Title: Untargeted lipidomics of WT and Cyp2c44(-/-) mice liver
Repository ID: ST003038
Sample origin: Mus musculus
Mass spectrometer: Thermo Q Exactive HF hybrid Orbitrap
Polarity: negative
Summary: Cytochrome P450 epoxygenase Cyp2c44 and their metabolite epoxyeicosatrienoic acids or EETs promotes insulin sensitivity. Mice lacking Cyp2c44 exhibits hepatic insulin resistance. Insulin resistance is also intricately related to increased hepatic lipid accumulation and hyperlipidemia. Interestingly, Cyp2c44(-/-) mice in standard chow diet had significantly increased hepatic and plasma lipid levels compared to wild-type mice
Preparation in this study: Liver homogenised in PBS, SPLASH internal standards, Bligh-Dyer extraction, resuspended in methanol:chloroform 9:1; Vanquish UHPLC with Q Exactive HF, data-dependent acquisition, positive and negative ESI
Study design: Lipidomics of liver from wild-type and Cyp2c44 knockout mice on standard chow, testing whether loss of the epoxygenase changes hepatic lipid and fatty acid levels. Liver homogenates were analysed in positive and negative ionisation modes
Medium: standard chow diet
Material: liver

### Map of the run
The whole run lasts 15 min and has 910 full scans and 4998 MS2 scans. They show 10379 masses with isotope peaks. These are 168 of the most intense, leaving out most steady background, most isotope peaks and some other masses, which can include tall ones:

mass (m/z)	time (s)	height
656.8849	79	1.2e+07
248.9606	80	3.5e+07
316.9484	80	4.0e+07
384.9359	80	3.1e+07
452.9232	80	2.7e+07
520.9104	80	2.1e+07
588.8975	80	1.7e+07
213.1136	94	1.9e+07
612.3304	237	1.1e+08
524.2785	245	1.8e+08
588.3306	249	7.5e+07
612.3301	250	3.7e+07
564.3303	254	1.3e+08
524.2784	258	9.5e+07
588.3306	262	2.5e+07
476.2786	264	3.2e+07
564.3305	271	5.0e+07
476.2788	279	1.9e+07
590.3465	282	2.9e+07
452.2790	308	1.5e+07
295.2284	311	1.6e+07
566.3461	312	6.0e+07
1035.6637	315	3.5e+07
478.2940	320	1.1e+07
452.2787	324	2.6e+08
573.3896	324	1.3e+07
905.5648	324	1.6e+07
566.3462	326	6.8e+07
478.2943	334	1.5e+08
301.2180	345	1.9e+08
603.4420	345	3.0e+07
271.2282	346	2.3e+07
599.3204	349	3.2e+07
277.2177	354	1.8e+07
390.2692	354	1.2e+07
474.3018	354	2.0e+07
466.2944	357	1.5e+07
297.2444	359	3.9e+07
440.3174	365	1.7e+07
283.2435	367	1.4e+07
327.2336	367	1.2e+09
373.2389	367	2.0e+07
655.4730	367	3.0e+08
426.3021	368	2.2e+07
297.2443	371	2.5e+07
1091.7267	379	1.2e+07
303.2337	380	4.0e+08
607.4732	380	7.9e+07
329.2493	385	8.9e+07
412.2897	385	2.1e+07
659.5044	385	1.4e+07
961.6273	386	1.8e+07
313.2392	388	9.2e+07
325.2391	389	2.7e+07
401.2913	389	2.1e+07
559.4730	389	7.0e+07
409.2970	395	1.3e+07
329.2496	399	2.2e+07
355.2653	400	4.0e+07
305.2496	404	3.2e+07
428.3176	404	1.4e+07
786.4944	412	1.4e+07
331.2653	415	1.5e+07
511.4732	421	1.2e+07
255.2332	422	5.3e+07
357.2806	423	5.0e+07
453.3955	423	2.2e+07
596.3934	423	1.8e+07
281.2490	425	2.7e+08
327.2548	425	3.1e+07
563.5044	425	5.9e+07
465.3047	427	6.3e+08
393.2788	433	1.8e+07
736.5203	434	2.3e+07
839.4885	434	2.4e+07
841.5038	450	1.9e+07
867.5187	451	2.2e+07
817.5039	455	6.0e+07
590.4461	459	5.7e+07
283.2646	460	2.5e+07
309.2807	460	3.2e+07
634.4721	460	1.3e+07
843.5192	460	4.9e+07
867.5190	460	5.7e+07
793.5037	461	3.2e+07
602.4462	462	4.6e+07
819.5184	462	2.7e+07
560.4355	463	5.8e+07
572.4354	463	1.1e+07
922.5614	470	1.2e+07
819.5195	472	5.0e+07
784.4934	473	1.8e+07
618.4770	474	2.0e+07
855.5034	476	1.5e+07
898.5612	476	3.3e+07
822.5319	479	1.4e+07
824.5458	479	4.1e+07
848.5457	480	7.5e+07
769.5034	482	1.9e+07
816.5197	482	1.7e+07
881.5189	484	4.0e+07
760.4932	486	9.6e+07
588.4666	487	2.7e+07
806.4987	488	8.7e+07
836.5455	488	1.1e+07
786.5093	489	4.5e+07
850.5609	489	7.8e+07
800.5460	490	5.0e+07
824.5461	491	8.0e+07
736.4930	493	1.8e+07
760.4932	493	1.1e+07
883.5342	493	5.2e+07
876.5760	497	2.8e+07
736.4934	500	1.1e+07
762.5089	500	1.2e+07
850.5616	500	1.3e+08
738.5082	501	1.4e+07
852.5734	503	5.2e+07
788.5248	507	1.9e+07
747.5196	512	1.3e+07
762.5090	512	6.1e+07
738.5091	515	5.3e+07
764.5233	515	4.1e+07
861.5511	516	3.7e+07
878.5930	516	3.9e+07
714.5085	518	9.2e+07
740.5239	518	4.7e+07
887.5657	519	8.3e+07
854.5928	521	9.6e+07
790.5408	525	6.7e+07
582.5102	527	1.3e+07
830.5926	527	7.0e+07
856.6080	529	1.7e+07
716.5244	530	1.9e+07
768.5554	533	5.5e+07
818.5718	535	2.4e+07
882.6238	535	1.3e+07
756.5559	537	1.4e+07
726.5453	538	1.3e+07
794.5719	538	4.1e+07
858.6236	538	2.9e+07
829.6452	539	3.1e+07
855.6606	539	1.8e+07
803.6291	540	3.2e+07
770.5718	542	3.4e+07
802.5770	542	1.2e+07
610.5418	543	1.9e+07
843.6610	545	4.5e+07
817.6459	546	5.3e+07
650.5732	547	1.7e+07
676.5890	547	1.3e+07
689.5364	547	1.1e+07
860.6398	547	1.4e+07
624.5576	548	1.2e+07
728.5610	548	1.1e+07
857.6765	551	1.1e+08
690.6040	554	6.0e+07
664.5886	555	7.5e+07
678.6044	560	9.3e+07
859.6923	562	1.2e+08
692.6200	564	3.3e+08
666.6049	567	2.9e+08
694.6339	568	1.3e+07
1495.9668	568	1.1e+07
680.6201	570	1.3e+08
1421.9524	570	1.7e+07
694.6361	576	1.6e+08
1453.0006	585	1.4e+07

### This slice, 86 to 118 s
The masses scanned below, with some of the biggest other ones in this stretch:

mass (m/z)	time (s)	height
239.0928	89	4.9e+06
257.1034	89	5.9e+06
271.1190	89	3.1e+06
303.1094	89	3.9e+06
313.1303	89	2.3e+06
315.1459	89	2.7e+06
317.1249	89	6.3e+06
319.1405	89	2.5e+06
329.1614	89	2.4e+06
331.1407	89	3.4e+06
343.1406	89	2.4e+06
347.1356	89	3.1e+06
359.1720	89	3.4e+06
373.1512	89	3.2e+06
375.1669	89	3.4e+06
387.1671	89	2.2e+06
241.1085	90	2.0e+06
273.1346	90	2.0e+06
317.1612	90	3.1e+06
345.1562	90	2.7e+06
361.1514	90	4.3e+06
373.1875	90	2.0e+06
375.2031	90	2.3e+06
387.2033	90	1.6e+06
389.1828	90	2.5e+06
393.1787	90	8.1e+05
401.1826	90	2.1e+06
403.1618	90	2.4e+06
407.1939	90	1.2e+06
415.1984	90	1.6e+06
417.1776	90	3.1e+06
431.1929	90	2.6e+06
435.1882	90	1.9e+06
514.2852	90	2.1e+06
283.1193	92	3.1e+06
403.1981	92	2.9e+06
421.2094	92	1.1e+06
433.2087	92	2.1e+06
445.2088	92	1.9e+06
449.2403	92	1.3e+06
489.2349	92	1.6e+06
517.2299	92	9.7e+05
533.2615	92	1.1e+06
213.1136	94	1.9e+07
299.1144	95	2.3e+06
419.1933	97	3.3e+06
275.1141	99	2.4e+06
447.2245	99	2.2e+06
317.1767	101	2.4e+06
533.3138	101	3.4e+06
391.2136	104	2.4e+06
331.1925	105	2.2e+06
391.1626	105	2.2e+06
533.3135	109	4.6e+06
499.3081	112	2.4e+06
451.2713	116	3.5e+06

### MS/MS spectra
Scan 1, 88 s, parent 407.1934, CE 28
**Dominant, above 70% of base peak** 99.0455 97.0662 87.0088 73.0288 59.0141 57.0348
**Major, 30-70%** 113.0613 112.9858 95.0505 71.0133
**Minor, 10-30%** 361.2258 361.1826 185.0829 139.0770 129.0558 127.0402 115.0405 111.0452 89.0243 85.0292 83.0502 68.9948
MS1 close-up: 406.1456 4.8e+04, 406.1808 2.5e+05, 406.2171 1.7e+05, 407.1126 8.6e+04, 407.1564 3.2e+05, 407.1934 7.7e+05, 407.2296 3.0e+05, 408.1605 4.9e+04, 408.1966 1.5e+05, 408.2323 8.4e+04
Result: Tentative composition C18H31O10-. The call may need more than this one scan. The spectrum may be mixed.
Fragment ions:
  57.0348 = C3H5O-
  59.0141 = C2H3O2-
  71.0133 = C3H3O2-
  73.0288 = C3H5O2-
  83.0502 = C5H7O-
  85.0292 = C4H5O2-
  87.0088 = C3H3O3-
  89.0243 = C3H5O3-
  95.0505 = C6H7O-
  97.0662 = C6H9O-
  99.0455 = C5H7O2-
  111.0452 = C6H7O2-
  113.0613 = C6H9O2-
  115.0405 = C5H7O3-
  127.0402 = C6H7O3-
  129.0558 = C6H9O3-
  139.0770 = C8H11O2-
  185.0829 = C9H13O4-

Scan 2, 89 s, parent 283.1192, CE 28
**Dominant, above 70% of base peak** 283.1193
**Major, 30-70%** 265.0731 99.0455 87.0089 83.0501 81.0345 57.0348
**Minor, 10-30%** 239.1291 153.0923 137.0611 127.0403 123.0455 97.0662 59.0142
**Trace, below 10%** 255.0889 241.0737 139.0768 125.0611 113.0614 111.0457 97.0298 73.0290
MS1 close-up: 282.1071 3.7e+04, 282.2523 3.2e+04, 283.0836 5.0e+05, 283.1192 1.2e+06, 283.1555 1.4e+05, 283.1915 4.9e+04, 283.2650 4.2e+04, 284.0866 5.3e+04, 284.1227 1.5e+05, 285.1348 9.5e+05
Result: The ion is C14H19O6-.
Fragment ions:
  57.0348 = C3H5O-
  59.0142 = C2H3O2-
  73.0290 = C3H5O2-
  81.0345 = C5H5O-
  83.0501 = C5H7O-
  87.0089 = C3H3O3-
  97.0298 = C5H5O2-
  97.0662 = C6H9O-
  99.0455 = C5H7O2-
  111.0457 = C6H7O2-
  113.0614 = C6H9O2-
  123.0455 = C7H7O2-
  125.0611 = C7H9O2-
  127.0403 = C6H7O3-
  137.0611 = C8H9O2-
  139.0768 = C8H11O2-
  153.0923 = C9H13O2-
  239.1291 = C13H19O4-
  283.1193 = precursor

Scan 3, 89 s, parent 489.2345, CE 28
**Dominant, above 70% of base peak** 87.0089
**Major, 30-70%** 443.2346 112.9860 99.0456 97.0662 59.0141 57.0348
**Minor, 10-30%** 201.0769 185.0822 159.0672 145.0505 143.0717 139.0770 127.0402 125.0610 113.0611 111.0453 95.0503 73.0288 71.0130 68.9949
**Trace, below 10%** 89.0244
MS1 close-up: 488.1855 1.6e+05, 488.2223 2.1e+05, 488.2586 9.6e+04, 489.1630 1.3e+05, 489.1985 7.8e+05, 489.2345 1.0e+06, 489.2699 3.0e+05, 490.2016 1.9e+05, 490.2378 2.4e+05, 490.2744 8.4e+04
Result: The ion is C23H37O11-.
Fragment ions:
  57.0348 = C3H5O-
  59.0141 = C2H3O2-
  71.0130 = C3H3O2-
  73.0288 = C3H5O2-
  87.0089 = C3H3O3-
  89.0244 = C3H5O3-
  95.0503 = C6H7O-
  97.0662 = C6H9O-
  99.0456 = C5H7O2-
  111.0453 = C6H7O2-
  113.0611 = C6H9O2-
  125.0610 = C7H9O2-
  127.0402 = C6H7O3-
  139.0770 = C8H11O2-
  143.0717 = C7H11O3-
  145.0505 = C6H9O4-
  159.0672 = C7H11O4-
  185.0822 = C9H13O4-
  201.0769 = C9H13O5-

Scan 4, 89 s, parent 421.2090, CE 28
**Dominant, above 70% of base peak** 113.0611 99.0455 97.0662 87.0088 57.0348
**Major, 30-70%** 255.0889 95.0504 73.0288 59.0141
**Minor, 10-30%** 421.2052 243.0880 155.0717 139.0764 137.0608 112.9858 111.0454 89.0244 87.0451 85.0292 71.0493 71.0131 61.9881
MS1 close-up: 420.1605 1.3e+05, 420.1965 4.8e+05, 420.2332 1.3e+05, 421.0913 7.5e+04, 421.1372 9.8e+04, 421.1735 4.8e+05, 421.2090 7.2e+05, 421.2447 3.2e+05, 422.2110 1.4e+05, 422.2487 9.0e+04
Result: Tentative composition C19H33O10-. Another ion of the same compound would help confirm this. The spectrum may be mixed.
Fragment ions:
  57.0348 = C3H5O-
  59.0141 = C2H3O2-
  71.0131 = C3H3O2-
  71.0493 = C4H7O-
  73.0288 = C3H5O2-
  85.0292 = C4H5O2-
  87.0088 = C3H3O3-
  87.0451 = C4H7O2-
  89.0244 = C3H5O3-
  95.0504 = C6H7O-
  97.0662 = C6H9O-
  99.0455 = C5H7O2-
  111.0454 = C6H7O2-
  113.0611 = C6H9O2-
  137.0608 = C8H9O2-
  139.0764 = C8H11O2-
  155.0717 = C8H11O3-
  243.0880 = C11H15O6-
  421.2052 = precursor

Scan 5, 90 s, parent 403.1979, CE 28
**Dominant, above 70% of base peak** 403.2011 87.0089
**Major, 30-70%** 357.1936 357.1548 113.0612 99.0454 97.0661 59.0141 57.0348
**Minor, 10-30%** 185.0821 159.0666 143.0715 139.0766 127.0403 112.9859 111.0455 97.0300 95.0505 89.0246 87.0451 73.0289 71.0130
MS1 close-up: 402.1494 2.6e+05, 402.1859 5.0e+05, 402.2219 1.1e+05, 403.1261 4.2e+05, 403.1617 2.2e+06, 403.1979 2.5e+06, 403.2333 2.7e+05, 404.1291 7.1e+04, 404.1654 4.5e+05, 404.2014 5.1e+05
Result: Ranked ion formulas (unconfirmed): C19H31O9-, score 0.93. If C19H31O9-: fragments: 357.1936 C18H29O7-, 357.1548 C17H25O8-, 185.0821 C9H13O4-, 159.0666 C7H11O4-, 143.0715 C7H11O3-, 139.0766 C8H11O2-, 127.0403 C6H7O3-, 113.0612 C6H9O2-, 111.0455 C6H7O2-, 99.0454 C5H7O2-, 97.0661 C6H9O-, 97.0300 C5H5O2-, 95.0505 C6H7O-, 89.0246 C3H5O3-, 87.0451 C4H7O2-, 87.0089 C3H3O3-, 73.0289 C3H5O2-, 71.0130 C3H3O2-, 59.0141 C2H3O2-, 57.0348 C3H5O-. The spectrum may be mixed.

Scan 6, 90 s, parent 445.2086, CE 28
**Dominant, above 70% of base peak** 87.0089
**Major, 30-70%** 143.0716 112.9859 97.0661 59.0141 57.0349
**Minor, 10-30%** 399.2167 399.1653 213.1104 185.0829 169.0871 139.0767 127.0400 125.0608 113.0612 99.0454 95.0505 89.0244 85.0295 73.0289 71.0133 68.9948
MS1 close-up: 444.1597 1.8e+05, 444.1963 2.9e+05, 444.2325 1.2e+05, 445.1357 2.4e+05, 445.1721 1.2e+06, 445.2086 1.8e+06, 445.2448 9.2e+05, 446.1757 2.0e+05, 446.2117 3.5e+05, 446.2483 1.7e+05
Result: Tentative composition C21H33O10-. The spectrum may be mixed.
Fragment ions:
  57.0349 = C3H5O-
  59.0141 = C2H3O2-
  71.0133 = C3H3O2-
  73.0289 = C3H5O2-
  85.0295 = C4H5O2-
  87.0089 = C3H3O3-
  89.0244 = C3H5O3-
  95.0505 = C6H7O-
  97.0661 = C6H9O-
  99.0454 = C5H7O2-
  113.0612 = C6H9O2-
  125.0608 = C7H9O2-
  127.0400 = C6H7O3-
  139.0767 = C8H11O2-
  143.0716 = C7H11O3-
  169.0871 = C9H13O3-
  185.0829 = C9H13O4-
  399.1653 = C19H27O9-

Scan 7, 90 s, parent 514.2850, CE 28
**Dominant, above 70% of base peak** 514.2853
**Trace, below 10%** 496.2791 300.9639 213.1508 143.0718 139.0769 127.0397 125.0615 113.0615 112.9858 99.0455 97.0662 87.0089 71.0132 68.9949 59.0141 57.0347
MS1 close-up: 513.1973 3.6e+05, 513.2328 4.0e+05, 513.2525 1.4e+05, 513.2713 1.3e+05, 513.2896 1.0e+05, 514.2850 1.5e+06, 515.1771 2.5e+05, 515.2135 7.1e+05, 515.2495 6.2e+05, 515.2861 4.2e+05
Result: By mass alone: 143.0718 C7H11O3-, 139.0769 C8H11O2-, 125.0615 C7H9O2-, 113.0615 C6H9O2-, 99.0455 C5H7O2-, 97.0662 C6H9O-, 87.0089 C3H3O3-, 59.0141 C2H3O2-, 57.0347 C3H5O-.

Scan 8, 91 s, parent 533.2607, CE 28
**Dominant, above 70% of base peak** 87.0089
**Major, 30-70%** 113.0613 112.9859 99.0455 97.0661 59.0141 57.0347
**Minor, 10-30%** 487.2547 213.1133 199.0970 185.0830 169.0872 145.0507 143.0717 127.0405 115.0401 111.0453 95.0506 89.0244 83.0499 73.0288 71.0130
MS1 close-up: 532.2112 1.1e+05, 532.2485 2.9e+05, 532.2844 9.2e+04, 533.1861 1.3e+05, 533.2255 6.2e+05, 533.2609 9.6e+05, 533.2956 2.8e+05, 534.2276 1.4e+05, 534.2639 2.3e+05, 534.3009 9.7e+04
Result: The ion is C25H41O12-.
Fragment ions:
  57.0347 = C3H5O-
  59.0141 = C2H3O2-
  71.0130 = C3H3O2-
  73.0288 = C3H5O2-
  83.0499 = C5H7O-
  87.0089 = C3H3O3-
  89.0244 = C3H5O3-
  95.0506 = C6H7O-
  97.0661 = C6H9O-
  99.0455 = C5H7O2-
  111.0453 = C6H7O2-
  113.0613 = C6H9O2-
  115.0401 = C5H7O3-
  127.0405 = C6H7O3-
  143.0717 = C7H11O3-
  145.0507 = C6H9O4-
  169.0872 = C9H13O3-
  185.0830 = C9H13O4-
  199.0970 = C10H15O4-
  213.1133 = C11H17O4-
  487.2547 = C24H39O10-

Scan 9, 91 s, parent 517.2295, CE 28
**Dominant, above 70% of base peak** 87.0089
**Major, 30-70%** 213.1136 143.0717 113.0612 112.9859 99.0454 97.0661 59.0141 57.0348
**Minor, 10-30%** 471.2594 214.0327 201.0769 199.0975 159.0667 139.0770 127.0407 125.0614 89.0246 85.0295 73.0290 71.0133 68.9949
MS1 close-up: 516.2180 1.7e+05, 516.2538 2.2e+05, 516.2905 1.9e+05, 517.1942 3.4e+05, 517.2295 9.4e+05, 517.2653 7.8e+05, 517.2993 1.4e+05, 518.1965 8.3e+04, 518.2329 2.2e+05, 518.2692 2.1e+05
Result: Tentative composition C24H37O12-. The spectrum may be mixed.
Fragment ions:
  57.0348 = C3H5O-
  59.0141 = C2H3O2-
  71.0133 = C3H3O2-
  73.0290 = C3H5O2-
  85.0295 = C4H5O2-
  87.0089 = C3H3O3-
  89.0246 = C3H5O3-
  97.0661 = C6H9O-
  99.0454 = C5H7O2-
  113.0612 = C6H9O2-
  125.0614 = C7H9O2-
  127.0407 = C6H7O3-
  139.0770 = C8H11O2-
  143.0717 = C7H11O3-
  159.0667 = C7H11O4-
  199.0975 = C10H15O4-
  201.0769 = C9H13O5-
  213.1136 = C11H17O4-

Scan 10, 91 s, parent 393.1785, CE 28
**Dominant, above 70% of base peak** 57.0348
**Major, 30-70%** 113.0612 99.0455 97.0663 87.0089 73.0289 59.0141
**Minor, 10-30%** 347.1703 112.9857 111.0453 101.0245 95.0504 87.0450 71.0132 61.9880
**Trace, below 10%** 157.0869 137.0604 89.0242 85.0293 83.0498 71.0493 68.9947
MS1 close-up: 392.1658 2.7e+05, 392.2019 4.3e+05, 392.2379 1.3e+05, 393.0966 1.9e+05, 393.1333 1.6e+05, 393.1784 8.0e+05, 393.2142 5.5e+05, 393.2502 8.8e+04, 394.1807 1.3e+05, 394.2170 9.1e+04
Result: Tentative composition C17H29O10-. Another ion of the same compound would help confirm this. The spectrum may be mixed.
Fragment ions:
  57.0348 = C3H5O-
  59.0141 = C2H3O2-
  71.0132 = C3H3O2-
  73.0289 = C3H5O2-
  83.0498 = C5H7O-
  85.0293 = C4H5O2-
  87.0089 = C3H3O3-
  87.0450 = C4H7O2-
  89.0242 = C3H5O3-
  95.0504 = C6H7O-
  97.0663 = C6H9O-
  99.0455 = C5H7O2-
  101.0245 = C4H5O3-
  111.0453 = C6H7O2-
  113.0612 = C6H9O2-
  137.0604 = C8H9O2-
  157.0869 = C8H13O3-
  347.1703 = C16H27O8-

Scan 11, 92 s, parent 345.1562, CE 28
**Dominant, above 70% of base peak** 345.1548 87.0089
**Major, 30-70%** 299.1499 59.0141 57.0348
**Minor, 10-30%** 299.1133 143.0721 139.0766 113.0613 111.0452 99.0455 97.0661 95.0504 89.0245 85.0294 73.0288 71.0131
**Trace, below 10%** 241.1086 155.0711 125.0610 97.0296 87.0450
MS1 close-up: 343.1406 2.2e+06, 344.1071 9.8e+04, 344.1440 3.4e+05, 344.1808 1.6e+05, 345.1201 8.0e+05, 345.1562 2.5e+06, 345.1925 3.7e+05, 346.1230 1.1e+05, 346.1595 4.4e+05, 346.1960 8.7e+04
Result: The ion is C16H25O8-.
Fragment ions:
  57.0348 = C3H5O-
  59.0141 = C2H3O2-
  71.0131 = C3H3O2-
  73.0288 = C3H5O2-
  85.0294 = C4H5O2-
  87.0089 = C3H3O3-
  87.0450 = C4H7O2-
  89.0245 = C3H5O3-
  95.0504 = C6H7O-
  97.0296 = C5H5O2-
  97.0661 = C6H9O-
  99.0455 = C5H7O2-
  111.0452 = C6H7O2-
  113.0613 = C6H9O2-
  125.0610 = C7H9O2-
  139.0766 = C8H11O2-
  143.0721 = C7H11O3-
  155.0711 = C8H11O3-
  241.1086 = C12H17O5-
  299.1133 = C14H19O7-
  299.1499 = C15H23O6-
  345.1548 = precursor

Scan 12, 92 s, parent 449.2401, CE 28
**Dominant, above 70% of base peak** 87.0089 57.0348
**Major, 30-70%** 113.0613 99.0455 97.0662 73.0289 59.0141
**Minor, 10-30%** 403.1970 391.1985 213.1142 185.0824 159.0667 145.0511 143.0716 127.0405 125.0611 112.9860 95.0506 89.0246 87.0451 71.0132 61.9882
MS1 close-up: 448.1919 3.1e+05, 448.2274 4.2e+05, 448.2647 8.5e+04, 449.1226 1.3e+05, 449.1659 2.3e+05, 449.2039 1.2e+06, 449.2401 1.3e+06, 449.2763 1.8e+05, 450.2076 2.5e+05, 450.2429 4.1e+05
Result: Tentative composition C21H37O10-. The call may need more than this one scan. The spectrum may be mixed.
Fragment ions:
  57.0348 = C3H5O-
  59.0141 = C2H3O2-
  71.0132 = C3H3O2-
  73.0289 = C3H5O2-
  87.0089 = C3H3O3-
  87.0451 = C4H7O2-
  89.0246 = C3H5O3-
  95.0506 = C6H7O-
  97.0662 = C6H9O-
  99.0455 = C5H7O2-
  113.0613 = C6H9O2-
  125.0611 = C7H9O2-
  127.0405 = C6H7O3-
  143.0716 = C7H11O3-
  145.0511 = C6H9O4-
  159.0667 = C7H11O4-
  185.0824 = C9H13O4-
  213.1142 = C11H17O4-
  391.1985 = C18H31O9-
  403.1970 = C19H31O9-

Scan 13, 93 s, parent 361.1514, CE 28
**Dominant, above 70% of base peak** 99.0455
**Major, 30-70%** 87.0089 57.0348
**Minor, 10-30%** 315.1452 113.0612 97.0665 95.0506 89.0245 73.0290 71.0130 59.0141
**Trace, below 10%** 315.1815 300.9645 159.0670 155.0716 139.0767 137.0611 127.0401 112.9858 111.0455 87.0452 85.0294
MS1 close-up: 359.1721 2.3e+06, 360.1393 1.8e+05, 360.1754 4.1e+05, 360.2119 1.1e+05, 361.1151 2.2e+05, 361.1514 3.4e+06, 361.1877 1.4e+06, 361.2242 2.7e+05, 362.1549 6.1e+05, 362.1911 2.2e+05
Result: Tentative composition C16H25O9-.
Fragment ions:
  57.0348 = C3H5O-
  59.0141 = C2H3O2-
  71.0130 = C3H3O2-
  73.0290 = C3H5O2-
  85.0294 = C4H5O2-
  87.0089 = C3H3O3-
  87.0452 = C4H7O2-
  89.0245 = C3H5O3-
  95.0506 = C6H7O-
  97.0665 = C6H9O-
  99.0455 = C5H7O2-
  111.0455 = C6H7O2-
  113.0612 = C6H9O2-
  127.0401 = C6H7O3-
  137.0611 = C8H9O2-
  139.0767 = C8H11O2-
  159.0670 = C7H11O4-
  315.1452 = C15H23O7-

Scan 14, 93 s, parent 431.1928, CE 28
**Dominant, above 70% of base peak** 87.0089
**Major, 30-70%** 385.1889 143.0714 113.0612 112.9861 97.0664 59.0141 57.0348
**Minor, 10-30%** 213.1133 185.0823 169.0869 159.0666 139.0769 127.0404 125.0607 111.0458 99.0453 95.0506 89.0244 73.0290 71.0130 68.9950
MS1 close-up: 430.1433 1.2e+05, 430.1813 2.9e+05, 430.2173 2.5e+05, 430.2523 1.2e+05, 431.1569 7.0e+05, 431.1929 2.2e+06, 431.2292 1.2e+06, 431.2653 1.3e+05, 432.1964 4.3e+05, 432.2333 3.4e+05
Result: The ion is C20H31O10-.
Fragment ions:
  57.0348 = C3H5O-
  59.0141 = C2H3O2-
  73.0290 = C3H5O2-
  87.0089 = C3H3O3-
  89.0244 = C3H5O3-
  95.0506 = C6H7O-
  97.0664 = C6H9O-
  99.0453 = C5H7O2-
  111.0458 = C6H7O2-
  113.0612 = C6H9O2-
  125.0607 = C7H9O2-
  127.0404 = C6H7O3-
  139.0769 = C8H11O2-
  143.0714 = C7H11O3-
  159.0666 = C7H11O4-
  169.0869 = C9H13O3-
  185.0823 = C9H13O4-
  213.1133 = C11H17O4-
  385.1889 = C19H29O8-

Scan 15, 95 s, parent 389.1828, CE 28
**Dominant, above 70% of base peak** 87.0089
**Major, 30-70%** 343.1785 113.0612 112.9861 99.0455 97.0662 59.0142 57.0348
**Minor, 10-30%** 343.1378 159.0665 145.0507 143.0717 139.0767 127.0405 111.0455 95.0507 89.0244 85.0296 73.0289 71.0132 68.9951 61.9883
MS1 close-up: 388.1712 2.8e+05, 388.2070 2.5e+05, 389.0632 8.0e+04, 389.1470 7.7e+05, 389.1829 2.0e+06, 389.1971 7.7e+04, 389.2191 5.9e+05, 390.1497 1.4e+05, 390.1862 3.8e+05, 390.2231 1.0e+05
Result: The ion is C18H29O9-.
Fragment ions:
  57.0348 = C3H5O-
  59.0142 = C2H3O2-
  71.0132 = C3H3O2-
  73.0289 = C3H5O2-
  85.0296 = C4H5O2-
  87.0089 = C3H3O3-
  89.0244 = C3H5O3-
  95.0507 = C6H7O-
  97.0662 = C6H9O-
  99.0455 = C5H7O2-
  111.0455 = C6H7O2-
  113.0612 = C6H9O2-
  127.0405 = C6H7O3-
  139.0767 = C8H11O2-
  143.0717 = C7H11O3-
  145.0507 = C6H9O4-
  159.0665 = C7H11O4-

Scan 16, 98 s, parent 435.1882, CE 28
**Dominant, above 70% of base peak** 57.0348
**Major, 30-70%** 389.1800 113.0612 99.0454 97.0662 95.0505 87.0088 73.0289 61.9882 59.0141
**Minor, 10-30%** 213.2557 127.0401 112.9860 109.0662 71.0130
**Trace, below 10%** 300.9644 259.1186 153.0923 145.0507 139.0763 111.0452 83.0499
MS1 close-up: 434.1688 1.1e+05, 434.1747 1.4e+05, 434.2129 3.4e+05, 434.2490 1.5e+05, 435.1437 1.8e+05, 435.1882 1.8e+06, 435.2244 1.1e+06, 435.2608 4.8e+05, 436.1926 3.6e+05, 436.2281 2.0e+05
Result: The ion is C19H31O11-.
Fragment ions:
  57.0348 = C3H5O-
  59.0141 = C2H3O2-
  71.0130 = C3H3O2-
  73.0289 = C3H5O2-
  83.0499 = C5H7O-
  87.0088 = C3H3O3-
  95.0505 = C6H7O-
  97.0662 = C6H9O-
  99.0454 = C5H7O2-
  109.0662 = C7H9O-
  111.0452 = C6H7O2-
  113.0612 = C6H9O2-
  127.0401 = C6H7O3-
  139.0763 = C8H11O2-
  145.0507 = C6H9O4-
  153.0923 = C9H13O2-
  259.1186 = C12H19O6-

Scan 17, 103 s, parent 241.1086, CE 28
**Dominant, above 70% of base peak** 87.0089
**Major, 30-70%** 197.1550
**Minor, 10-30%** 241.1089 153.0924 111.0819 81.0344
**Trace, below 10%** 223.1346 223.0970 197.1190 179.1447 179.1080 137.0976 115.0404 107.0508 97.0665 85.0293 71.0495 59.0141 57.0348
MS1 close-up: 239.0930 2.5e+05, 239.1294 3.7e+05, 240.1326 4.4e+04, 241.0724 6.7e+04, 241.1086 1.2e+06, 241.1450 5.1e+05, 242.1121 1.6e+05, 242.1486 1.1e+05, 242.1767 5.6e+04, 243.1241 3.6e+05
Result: The ion is C12H17O5-.
Fragment ions:
  57.0348 = C3H5O-
  59.0141 = C2H3O2-
  71.0495 = C4H7O-
  81.0344 = C5H5O-
  87.0089 = C3H3O3-
  97.0665 = C6H9O-
  111.0819 = C7H11O-
  115.0404 = C5H7O3-
  137.0976 = C9H13O-
  153.0924 = C9H13O2-
  179.1080 = C11H15O2-
  223.0970 = C12H15O4-
  241.1089 = precursor

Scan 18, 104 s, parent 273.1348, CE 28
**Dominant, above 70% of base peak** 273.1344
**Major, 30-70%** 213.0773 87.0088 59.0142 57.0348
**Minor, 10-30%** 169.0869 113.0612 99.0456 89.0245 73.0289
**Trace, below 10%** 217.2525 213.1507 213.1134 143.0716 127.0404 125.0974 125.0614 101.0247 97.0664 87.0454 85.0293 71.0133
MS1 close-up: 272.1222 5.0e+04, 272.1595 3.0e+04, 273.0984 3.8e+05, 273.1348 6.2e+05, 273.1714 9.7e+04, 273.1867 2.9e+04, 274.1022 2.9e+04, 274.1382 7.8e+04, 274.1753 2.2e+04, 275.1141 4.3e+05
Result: The ion is C13H21O6-.
Fragment ions:
  57.0348 = C3H5O-
  59.0142 = C2H3O2-
  71.0133 = C3H3O2-
  73.0289 = C3H5O2-
  85.0293 = C4H5O2-
  87.0088 = C3H3O3-
  87.0454 = C4H7O2-
  89.0245 = C3H5O3-
  97.0664 = C6H9O-
  99.0456 = C5H7O2-
  101.0247 = C4H5O3-
  113.0612 = C6H9O2-
  125.0614 = C7H9O2-
  125.0974 = C8H13O-
  127.0404 = C6H7O3-
  143.0716 = C7H11O3-
  169.0869 = C9H13O3-
  213.0773 = C10H13O5-
  213.1134 = C11H17O4-
  273.1344 = precursor

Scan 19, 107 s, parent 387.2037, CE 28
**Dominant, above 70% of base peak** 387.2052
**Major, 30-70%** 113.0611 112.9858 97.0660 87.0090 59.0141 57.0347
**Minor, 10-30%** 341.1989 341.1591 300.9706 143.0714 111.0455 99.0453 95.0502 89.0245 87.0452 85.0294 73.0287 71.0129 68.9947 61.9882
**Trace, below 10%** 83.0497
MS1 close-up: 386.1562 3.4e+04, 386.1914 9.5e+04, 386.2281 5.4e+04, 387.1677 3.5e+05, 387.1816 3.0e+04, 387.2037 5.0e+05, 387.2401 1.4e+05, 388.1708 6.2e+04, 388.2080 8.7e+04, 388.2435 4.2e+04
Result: Tentative composition C19H31O8-. Another ion of the same compound would help confirm this. The spectrum may be mixed.
Fragment ions:
  57.0347 = C3H5O-
  59.0141 = C2H3O2-
  73.0287 = C3H5O2-
  83.0497 = C5H7O-
  85.0294 = C4H5O2-
  87.0090 = C3H3O3-
  87.0452 = C4H7O2-
  89.0245 = C3H5O3-
  95.0502 = C6H7O-
  97.0660 = C6H9O-
  99.0453 = C5H7O2-
  111.0455 = C6H7O2-
  113.0611 = C6H9O2-
  143.0714 = C7H11O3-
  387.2052 = precursor

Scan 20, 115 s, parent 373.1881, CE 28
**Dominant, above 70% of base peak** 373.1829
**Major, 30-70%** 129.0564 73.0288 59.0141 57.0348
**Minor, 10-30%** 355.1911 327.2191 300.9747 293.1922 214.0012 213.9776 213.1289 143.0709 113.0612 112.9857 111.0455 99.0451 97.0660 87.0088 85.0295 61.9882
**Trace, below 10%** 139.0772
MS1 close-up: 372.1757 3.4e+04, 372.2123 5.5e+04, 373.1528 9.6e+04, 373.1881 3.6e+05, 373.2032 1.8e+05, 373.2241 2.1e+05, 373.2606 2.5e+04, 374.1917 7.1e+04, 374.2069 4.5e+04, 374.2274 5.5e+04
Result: Ranked ion formulas (unconfirmed): C18H29O8-, score 0.42; C19H25N4O4-, score 0.15. By mass alone: 139.0772 C8H11O2-, 129.0564 C6H9O3-, 113.0612 C6H9O2-, 111.0455 C6H7O2-, 99.0451 C5H7O2-, 97.0660 C6H9O-, 87.0088 C3H3O3-, 85.0295 C4H5O2-, 59.0141 C2H3O2-, 57.0348 C3H5O-. The spectrum may be mixed.

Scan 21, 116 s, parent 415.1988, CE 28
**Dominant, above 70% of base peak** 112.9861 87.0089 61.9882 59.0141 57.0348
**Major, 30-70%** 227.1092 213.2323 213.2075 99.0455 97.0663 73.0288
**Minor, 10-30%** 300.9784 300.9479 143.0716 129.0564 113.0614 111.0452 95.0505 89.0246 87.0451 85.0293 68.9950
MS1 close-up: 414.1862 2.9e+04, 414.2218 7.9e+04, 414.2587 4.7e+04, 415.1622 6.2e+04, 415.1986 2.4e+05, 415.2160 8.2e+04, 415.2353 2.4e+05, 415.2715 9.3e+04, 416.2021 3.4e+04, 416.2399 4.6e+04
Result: Tentative composition C20H31O9-. Another ion of the same compound would help confirm this. The spectrum may be mixed.
Fragment ions:
  57.0348 = C3H5O-
  59.0141 = C2H3O2-
  73.0288 = C3H5O2-
  85.0293 = C4H5O2-
  87.0089 = C3H3O3-
  87.0451 = C4H7O2-
  89.0246 = C3H5O3-
  95.0505 = C6H7O-
  97.0663 = C6H9O-
  99.0455 = C5H7O2-
  111.0452 = C6H7O2-
  113.0614 = C6H9O2-
  129.0564 = C6H9O3-
  143.0716 = C7H11O3-

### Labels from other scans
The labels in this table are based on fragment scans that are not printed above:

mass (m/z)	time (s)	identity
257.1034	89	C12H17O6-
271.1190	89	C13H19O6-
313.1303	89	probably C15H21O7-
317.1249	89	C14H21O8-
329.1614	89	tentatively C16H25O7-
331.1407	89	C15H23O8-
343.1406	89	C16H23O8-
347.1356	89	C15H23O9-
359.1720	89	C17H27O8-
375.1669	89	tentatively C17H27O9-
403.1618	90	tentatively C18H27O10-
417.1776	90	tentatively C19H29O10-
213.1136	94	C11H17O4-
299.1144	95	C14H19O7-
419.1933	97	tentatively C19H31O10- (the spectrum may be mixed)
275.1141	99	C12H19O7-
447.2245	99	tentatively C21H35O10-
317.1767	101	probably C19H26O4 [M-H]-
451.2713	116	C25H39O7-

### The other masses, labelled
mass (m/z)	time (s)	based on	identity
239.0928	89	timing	probably [M-H-H2O]- of the molecule that gives 257.1034 (C12H18O6)
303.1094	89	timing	probably [M+HCOO]- of the molecule that gives 257.1034 (C12H18O6)
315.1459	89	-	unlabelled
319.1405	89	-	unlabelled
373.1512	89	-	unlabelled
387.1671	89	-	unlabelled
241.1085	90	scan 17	C12H17O5-
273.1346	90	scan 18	C13H21O6-
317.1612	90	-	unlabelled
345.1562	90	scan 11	C16H25O8-
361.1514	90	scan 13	tentatively C16H25O9-
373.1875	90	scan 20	unlabelled
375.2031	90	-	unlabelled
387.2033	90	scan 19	tentatively C19H31O8- (the spectrum may be mixed)
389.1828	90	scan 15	C18H29O9-
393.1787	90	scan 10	tentatively C17H29O10- (the spectrum may be mixed)
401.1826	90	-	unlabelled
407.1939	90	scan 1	tentatively C18H31O10- (the spectrum may be mixed)
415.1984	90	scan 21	tentatively C20H31O9- (the spectrum may be mixed)
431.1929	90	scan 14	C20H31O10-
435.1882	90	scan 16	C19H31O11-
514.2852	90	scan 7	unlabelled
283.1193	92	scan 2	C14H19O6-
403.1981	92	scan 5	unlabelled
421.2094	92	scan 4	tentatively C19H33O10- (the spectrum may be mixed)
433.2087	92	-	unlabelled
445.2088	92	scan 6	tentatively C21H33O10- (the spectrum may be mixed)
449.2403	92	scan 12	tentatively C21H37O10- (the spectrum may be mixed)
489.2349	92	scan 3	C23H37O11-
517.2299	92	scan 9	tentatively C24H37O12- (the spectrum may be mixed)
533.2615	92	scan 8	C25H41O12-
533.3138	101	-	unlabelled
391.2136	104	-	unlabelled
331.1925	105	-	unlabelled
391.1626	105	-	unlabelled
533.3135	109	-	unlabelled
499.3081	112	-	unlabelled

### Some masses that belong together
- At 89 s, 3 masses probably come from one molecule, C12H18O6: 257.1034 [M-H]-, 303.1094 [M+HCOO]- and 239.0928 [M-H-H2O]-.